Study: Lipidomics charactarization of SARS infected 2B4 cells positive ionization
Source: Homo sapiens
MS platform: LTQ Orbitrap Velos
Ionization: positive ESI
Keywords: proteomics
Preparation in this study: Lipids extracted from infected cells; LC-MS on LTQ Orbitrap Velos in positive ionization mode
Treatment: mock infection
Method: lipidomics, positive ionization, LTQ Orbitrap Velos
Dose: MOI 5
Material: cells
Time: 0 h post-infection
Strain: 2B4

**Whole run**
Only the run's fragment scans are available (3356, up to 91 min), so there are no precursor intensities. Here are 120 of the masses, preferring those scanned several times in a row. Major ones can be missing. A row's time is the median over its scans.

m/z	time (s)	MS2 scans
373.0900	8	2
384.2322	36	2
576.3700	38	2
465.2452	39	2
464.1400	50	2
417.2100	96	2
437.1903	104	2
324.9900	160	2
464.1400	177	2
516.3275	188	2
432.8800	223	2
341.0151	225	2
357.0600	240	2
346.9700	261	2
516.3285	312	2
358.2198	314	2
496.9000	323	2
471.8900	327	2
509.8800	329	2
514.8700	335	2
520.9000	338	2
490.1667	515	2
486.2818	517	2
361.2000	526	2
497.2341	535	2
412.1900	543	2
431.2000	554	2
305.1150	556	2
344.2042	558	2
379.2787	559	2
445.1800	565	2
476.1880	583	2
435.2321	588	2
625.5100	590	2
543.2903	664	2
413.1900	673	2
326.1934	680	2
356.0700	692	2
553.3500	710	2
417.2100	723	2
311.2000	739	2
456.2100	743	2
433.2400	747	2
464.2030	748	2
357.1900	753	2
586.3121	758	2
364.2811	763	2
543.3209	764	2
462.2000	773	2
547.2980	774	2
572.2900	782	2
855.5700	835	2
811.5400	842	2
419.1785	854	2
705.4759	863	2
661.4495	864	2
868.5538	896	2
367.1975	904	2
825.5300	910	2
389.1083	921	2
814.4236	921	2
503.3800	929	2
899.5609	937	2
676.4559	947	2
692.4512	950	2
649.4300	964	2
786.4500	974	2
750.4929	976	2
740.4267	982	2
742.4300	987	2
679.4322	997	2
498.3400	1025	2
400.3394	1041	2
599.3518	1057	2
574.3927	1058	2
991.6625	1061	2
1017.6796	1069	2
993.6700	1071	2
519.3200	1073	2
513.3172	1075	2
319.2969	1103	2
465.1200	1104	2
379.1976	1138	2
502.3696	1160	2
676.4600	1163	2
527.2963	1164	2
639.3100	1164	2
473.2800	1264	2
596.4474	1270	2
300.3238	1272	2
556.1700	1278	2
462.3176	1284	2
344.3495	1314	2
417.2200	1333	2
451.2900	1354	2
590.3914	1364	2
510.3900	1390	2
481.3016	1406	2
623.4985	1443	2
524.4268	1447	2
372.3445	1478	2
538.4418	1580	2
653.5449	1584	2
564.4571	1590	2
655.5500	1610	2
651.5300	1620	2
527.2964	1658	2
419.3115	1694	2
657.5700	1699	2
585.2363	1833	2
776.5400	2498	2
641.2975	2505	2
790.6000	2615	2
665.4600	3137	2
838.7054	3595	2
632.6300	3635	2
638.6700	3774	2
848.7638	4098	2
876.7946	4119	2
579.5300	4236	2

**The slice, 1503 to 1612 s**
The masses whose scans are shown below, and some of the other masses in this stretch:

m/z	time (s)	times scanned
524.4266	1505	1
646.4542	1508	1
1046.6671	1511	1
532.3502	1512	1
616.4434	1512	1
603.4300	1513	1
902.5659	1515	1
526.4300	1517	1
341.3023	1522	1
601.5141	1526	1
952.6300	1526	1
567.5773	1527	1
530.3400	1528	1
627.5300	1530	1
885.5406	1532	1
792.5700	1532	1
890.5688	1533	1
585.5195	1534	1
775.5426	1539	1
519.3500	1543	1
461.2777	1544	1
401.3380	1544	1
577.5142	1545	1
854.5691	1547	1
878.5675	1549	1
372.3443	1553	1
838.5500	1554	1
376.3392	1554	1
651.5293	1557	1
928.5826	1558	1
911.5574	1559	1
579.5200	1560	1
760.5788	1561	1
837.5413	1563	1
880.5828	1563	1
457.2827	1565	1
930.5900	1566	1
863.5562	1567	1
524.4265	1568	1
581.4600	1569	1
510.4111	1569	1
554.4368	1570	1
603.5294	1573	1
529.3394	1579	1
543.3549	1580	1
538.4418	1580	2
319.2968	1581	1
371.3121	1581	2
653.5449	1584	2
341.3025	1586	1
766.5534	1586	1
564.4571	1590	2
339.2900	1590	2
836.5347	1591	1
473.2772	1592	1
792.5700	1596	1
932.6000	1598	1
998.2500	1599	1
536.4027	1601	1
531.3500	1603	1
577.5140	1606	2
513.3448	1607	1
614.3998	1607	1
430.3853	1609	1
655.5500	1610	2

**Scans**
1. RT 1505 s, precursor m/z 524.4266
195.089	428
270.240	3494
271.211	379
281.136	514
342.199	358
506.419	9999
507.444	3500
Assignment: Probably Cer 31:3;O4, C31H57NO5, as [M+H]+.
Assigned peaks:
  270.240 = C16H32NO2+
  281.136 = C15H21O5+
  506.419 = C31H56NO4+

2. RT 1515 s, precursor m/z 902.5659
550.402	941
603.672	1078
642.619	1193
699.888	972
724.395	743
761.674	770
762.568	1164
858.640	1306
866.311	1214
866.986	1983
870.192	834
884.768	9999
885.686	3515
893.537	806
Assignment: Best ion formula, uncertain: C47H85NO13P+. This scan alone may not settle the call. Much of the strong signal is not assigned to this ion.

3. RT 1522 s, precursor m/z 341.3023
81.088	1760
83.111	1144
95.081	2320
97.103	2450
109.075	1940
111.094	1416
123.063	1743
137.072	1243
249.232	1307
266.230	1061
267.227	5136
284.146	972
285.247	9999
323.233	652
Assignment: Composition C21H41O3+; not identified further. This scan alone may not settle the call. Much of the strong signal is not assigned to this ion.

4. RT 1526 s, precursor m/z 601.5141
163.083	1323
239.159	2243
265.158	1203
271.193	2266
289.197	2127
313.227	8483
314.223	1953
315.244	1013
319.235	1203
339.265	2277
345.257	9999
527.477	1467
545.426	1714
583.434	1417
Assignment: Best ion formula, uncertain: C39H69O4+. This scan alone may not settle the call. Much of the strong signal is not assigned to this ion.

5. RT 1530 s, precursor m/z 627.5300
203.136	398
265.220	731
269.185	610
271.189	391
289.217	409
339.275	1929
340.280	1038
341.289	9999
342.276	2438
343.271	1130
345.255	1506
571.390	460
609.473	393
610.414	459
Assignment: Composition C41H71O4+; not identified further. This scan alone may not settle the call. Much of the strong signal is not assigned to this ion.

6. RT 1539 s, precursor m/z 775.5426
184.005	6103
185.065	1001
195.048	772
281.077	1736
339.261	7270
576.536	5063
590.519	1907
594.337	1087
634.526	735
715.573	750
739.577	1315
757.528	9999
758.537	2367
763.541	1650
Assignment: Best ion formula, uncertain: C42H80O10P+. This scan alone may not settle the call.

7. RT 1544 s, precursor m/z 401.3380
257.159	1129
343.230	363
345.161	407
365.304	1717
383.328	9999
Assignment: Ion C27H45O2+, likely [M+H]+ of C27H44O2; structure open. Class: Steroids and steroid derivatives.
Ranked candidates for C27H44O2 [M+H]+:
  Colestolone, CC(C)CCCC(C)C1CC(=O)C2=C3CCC4CC(O)CCC4(C)C3CCC21C: 0.39
  CC(C)CCCC(C)C1CCC2C3=C(CCC21C)C1(C)CCC(O)CC1CC3=O: 0.14
  cholesta-5,7-dien-3beta,4beta-diol, CC(C)CCCC(C)C1CCC2C3=CC=C4C(O)C(O)CCC4(C)C3CCC21C: 0.12
  CC(C)CCCC(C)C1CCC2=C3C(=O)CC4CC(O)CCC4(C)C3CCC21C: 0.09
  CC(C)CCCC(C)C1CCC2C3=C(C(=O)CC21C)C1(C)CCC(O)CC1CC3: 0.08
  none of these: 0.18
Assigned peaks:
  383.328 = C27H43O+

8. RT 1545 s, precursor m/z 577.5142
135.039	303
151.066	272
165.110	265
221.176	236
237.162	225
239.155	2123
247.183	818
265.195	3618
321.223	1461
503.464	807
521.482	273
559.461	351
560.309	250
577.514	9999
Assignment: Composition C37H69O4+; not identified further. This scan alone may not settle the call.

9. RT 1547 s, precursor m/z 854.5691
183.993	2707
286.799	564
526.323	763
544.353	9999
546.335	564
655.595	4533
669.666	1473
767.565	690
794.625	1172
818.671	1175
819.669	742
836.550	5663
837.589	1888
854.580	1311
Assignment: Best ion formula, uncertain: C43H85NO13P+. This scan alone may not settle the call.

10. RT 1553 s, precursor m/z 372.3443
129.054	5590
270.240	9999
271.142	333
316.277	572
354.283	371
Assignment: Ranked ion formulas (unconfirmed): C22H46NO3+, score 0.86. Top candidate: [M+H]+ of C22H45NO3. If C22H46NO3+: fragments: 270.240 C16H32NO2+, 129.054 C6H9O3+. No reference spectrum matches.

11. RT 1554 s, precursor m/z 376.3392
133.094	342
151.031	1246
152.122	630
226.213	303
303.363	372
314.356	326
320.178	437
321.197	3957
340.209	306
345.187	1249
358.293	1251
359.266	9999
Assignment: Best ion formula, uncertain: C21H46NO4+. This scan alone may not settle the call. Much of the strong signal is not assigned to this ion.

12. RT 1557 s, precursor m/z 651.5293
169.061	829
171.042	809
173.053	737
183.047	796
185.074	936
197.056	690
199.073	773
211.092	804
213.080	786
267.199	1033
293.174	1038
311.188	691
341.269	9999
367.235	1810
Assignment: Best ion formula, uncertain: C43H71O4+. This scan alone may not settle the call.

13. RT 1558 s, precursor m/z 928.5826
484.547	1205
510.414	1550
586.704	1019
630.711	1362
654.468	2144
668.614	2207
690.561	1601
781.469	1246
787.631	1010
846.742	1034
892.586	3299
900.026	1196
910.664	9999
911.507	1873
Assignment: Best ion formula, uncertain: C49H87NO13P+.

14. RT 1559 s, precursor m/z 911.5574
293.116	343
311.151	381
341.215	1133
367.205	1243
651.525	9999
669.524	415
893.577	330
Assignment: Best ion formula, uncertain: C49H84O13P+.

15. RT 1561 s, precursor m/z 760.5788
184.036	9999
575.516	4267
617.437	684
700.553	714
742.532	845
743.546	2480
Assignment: Composition C42H83NO8P+; not identified further. Class: Glycerophospholipids. This scan alone may not settle the call.
Assigned peaks:
  184.036 = C4H11NO5P+
  575.516 = C41H67O+

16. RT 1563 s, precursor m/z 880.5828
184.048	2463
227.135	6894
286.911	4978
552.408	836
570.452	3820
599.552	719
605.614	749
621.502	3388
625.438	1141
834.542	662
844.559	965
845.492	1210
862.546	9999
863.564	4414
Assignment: Best ion formula, uncertain: C45H87NO13P+. This scan alone may not settle the call. Much of the strong signal is not assigned to this ion.

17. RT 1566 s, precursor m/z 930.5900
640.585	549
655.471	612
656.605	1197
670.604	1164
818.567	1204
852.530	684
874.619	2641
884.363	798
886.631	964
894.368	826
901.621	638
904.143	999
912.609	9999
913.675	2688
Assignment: Best ion formula, uncertain: C49H87NO13P+. The selected precursor is its M+2 isotope peak.

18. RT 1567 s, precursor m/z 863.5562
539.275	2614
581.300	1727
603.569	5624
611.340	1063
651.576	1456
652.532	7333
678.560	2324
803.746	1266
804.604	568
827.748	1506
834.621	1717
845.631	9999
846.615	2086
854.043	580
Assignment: Best ion formula, uncertain: C45H84O13P+. This scan alone may not settle the call.

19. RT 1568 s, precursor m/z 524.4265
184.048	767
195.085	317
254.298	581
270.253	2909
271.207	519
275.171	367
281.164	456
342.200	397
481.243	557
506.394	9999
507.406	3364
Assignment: Best ion formula, uncertain: C31H58NO5+. This scan alone may not settle the call.
Assigned peaks:
  506.394 = C31H54O5+•

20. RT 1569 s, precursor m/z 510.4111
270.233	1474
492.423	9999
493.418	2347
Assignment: Best ion formula, uncertain: C30H56NO5+. This scan alone may not settle the call. Much of the strong signal is not assigned to this ion.

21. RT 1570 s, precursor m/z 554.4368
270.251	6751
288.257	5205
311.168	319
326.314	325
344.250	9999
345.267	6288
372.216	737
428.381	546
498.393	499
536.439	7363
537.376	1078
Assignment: Best ion formula, uncertain: C32H60NO6+. This scan alone may not settle the call. Much of the strong signal is not assigned to this ion.

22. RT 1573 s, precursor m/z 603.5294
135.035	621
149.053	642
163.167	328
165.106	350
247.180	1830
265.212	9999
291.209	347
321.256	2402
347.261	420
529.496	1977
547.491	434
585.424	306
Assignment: Best ion formula, uncertain: C39H71O4+.

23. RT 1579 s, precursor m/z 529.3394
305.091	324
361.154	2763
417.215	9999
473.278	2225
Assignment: Best ion formula, uncertain: C32H50O4P+.
Assigned peaks:
  361.154 = C20H26O4P+
  417.215 = C24H34O4P+
  473.278 = C28H42O4P+

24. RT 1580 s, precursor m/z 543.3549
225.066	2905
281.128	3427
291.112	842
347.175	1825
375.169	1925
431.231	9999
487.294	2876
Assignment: Ion C33H52O4P+, likely [M+H]+ of C33H51O4P; structure open.
Assigned peaks:
  225.066 = C11H14O3P+
  281.128 = C15H22O3P+
  291.112 = C16H20O3P+
  347.175 = C20H28O3P+
  375.169 = C21H28O4P+
  431.231 = C25H36O4P+
  487.294 = C29H44O4P+

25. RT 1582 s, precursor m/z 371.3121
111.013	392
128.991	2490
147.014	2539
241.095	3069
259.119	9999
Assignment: Composition C22H43O4+; not identified further. This scan alone may not settle the call. Much of the strong signal is not assigned to this ion.

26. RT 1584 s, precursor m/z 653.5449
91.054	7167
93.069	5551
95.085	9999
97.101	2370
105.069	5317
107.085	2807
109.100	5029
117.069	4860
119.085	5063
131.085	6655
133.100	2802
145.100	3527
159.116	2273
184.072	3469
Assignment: Ranked ion formulas (unconfirmed): C43H73O4+, score 0.85. If C43H73O4+: assigned product ions: 159.116 C12H15+, 145.100 C11H13+, 133.100 C10H13+, 131.085 C10H11+, 119.085 C9H11+, 117.069 C9H9+, 109.100 C8H13+, 107.085 C8H11+, 105.069 C8H9+, 97.101 C7H13+, 95.085 C7H11+, 93.069 C7H9+, 91.054 C7H7+. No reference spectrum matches. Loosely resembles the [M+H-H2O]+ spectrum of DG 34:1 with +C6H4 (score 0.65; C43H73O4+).

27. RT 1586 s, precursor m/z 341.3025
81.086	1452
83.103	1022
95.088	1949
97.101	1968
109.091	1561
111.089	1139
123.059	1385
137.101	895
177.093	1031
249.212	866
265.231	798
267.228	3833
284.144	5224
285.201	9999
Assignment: Best ion formula, uncertain: C21H41O3+. This scan alone may not settle the call. Much of the strong signal is not assigned to this ion.

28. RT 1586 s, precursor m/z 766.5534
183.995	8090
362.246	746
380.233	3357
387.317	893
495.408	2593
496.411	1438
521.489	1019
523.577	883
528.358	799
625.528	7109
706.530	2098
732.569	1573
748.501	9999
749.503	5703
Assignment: Best ion formula, uncertain: C40H81NO10P+. This scan alone may not settle the call.

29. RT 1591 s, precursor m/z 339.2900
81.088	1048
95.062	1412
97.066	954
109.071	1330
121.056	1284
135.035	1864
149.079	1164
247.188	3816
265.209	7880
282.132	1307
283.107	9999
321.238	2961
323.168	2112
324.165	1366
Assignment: No formula scored well. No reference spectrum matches.

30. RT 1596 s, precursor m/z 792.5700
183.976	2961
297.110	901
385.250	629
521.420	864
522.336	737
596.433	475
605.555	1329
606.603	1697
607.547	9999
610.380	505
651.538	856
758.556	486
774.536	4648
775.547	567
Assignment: Probably PS 36:0, C42H82NO10P, as [M+H]+. This scan alone may not settle the call.
Assigned peaks:
  297.110 = C18H17O4+
  385.250 = C28H33O+
  774.536 = C42H79O10P+•

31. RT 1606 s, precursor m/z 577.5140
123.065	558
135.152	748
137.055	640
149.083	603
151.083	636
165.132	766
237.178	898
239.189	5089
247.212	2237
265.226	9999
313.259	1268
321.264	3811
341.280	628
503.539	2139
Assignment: Composition C37H69O4+; not identified further. This scan alone may not settle the call.

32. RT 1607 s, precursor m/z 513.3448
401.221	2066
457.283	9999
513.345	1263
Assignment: Best ion formula, uncertain: C32H50O3P+.
Ranked candidates for C32H49O3P [M+H]+:
  CC(C)COp1oc2c(C(C)(C)C)cc(C(C)(C)C)cc2c2cc(C(C)(C)C)cc(C(C)(C)C)c2o1: 0.12
  CCCCOp1oc2c(C(C)(C)C)cc(C(C)(C)C)cc2c2cc(C(C)(C)C)cc(C(C)(C)C)c2o1 (in silico): 0.08
  CC(C)COp1oc2c(CC(C)C)cc(CC(C)C)cc2c2cc(CC(C)C)cc(CC(C)C)c2o1: 0.04
  none of these: 0.76
Assigned peaks:
  401.221 = C24H34O3P+
  457.283 = C28H42O3P+
  513.345 = C32H50O3P+ precursor

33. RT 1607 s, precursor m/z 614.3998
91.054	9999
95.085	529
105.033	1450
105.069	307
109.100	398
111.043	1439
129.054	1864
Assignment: Ion C36H56NO7+, likely [M+NH4]+ of C36H52O7; structure open.
Assigned peaks:
  91.054 = C7H7+
  95.085 = C7H11+
  105.033 = C7H5O+
  111.043 = C6H7O2+
  129.054 = C6H9O3+

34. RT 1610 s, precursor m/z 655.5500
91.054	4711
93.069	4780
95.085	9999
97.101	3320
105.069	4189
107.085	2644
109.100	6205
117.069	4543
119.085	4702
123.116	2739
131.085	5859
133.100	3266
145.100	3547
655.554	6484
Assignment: Low-mass fragments fit 145.100 C11H13+, 133.100 C10H13+, 131.085 C10H11+, 123.116 C9H15+, 119.085 C9H11+, 117.069 C9H9+, 109.100 C8H13+, 107.085 C8H11+, 105.069 C8H9+, 97.101 C7H13+, 95.085 C7H11+, 93.069 C7H9+, 91.054 C7H7+. Ranked ion formulas (unconfirmed): C45H71N2O+, score 0.26. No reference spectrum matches.

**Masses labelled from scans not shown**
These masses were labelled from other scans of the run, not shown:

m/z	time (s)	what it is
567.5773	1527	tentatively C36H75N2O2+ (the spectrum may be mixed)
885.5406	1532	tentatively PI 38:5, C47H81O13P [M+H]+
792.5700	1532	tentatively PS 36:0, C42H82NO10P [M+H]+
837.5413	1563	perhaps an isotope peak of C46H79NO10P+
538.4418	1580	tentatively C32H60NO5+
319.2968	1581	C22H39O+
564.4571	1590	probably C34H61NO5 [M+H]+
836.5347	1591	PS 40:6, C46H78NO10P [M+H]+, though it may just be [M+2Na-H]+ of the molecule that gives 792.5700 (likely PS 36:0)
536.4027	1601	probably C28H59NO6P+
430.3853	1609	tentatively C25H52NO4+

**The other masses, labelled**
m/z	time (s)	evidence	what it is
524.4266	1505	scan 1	likely Cer 31:3;O4, C31H57NO5 [M+H]+
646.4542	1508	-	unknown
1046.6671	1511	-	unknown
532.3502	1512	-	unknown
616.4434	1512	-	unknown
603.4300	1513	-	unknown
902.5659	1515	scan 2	tentatively C47H85NO13P+ (the spectrum may be mixed)
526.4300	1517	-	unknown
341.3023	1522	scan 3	probably C21H41O3+ (the spectrum may be mixed)
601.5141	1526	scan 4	tentatively C39H69O4+ (the spectrum may be mixed)
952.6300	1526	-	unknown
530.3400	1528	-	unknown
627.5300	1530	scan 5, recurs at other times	probably C41H71O4+ (the spectrum may be mixed) (perhaps background, or a peak's tail)
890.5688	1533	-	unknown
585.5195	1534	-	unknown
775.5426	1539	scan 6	tentatively C42H80O10P+
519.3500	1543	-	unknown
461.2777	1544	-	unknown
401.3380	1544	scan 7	probably C27H44O2 [M+H]+
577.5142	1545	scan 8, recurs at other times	probably C37H69O4+ (perhaps background, or a peak's tail)
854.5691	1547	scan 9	tentatively C43H85NO13P+
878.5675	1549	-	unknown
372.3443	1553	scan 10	unknown
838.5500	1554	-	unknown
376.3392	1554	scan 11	tentatively C21H46NO4+ (the spectrum may be mixed)
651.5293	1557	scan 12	tentatively C43H71O4+
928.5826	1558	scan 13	tentatively C49H87NO13P+
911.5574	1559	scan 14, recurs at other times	tentatively C49H84O13P+ (perhaps background, or a peak's tail)
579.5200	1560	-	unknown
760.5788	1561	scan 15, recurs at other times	probably C42H83NO8P+ (perhaps background, or a peak's tail)
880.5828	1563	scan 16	tentatively C45H87NO13P+ (the spectrum may be mixed)
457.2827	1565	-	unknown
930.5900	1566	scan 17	perhaps an isotope peak of C49H87NO13P+
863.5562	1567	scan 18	tentatively C45H84O13P+
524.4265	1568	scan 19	tentatively C31H58NO5+
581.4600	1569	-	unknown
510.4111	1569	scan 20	tentatively C30H56NO5+ (the spectrum may be mixed)
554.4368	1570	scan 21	tentatively C32H60NO6+ (the spectrum may be mixed)
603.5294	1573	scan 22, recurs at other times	tentatively C39H71O4+ (perhaps background, or a peak's tail)
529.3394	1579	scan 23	tentatively C32H50O4P+
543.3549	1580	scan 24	probably C33H51O4P [M+H]+
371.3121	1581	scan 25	probably C22H43O4+ (the spectrum may be mixed)
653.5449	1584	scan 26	unknown
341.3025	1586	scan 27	tentatively C21H41O3+ (the spectrum may be mixed)
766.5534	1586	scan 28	tentatively C40H81NO10P+
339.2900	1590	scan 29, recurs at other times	unknown (perhaps background, or a peak's tail)
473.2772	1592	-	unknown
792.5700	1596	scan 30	likely PS 36:0, C42H82NO10P [M+H]+
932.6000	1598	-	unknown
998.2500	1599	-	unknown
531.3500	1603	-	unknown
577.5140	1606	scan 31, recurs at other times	probably C37H69O4+ (perhaps background, or a peak's tail)
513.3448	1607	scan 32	tentatively C32H50O3P+
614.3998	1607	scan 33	probably C36H52O7 [M+NH4]+
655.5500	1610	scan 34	unknown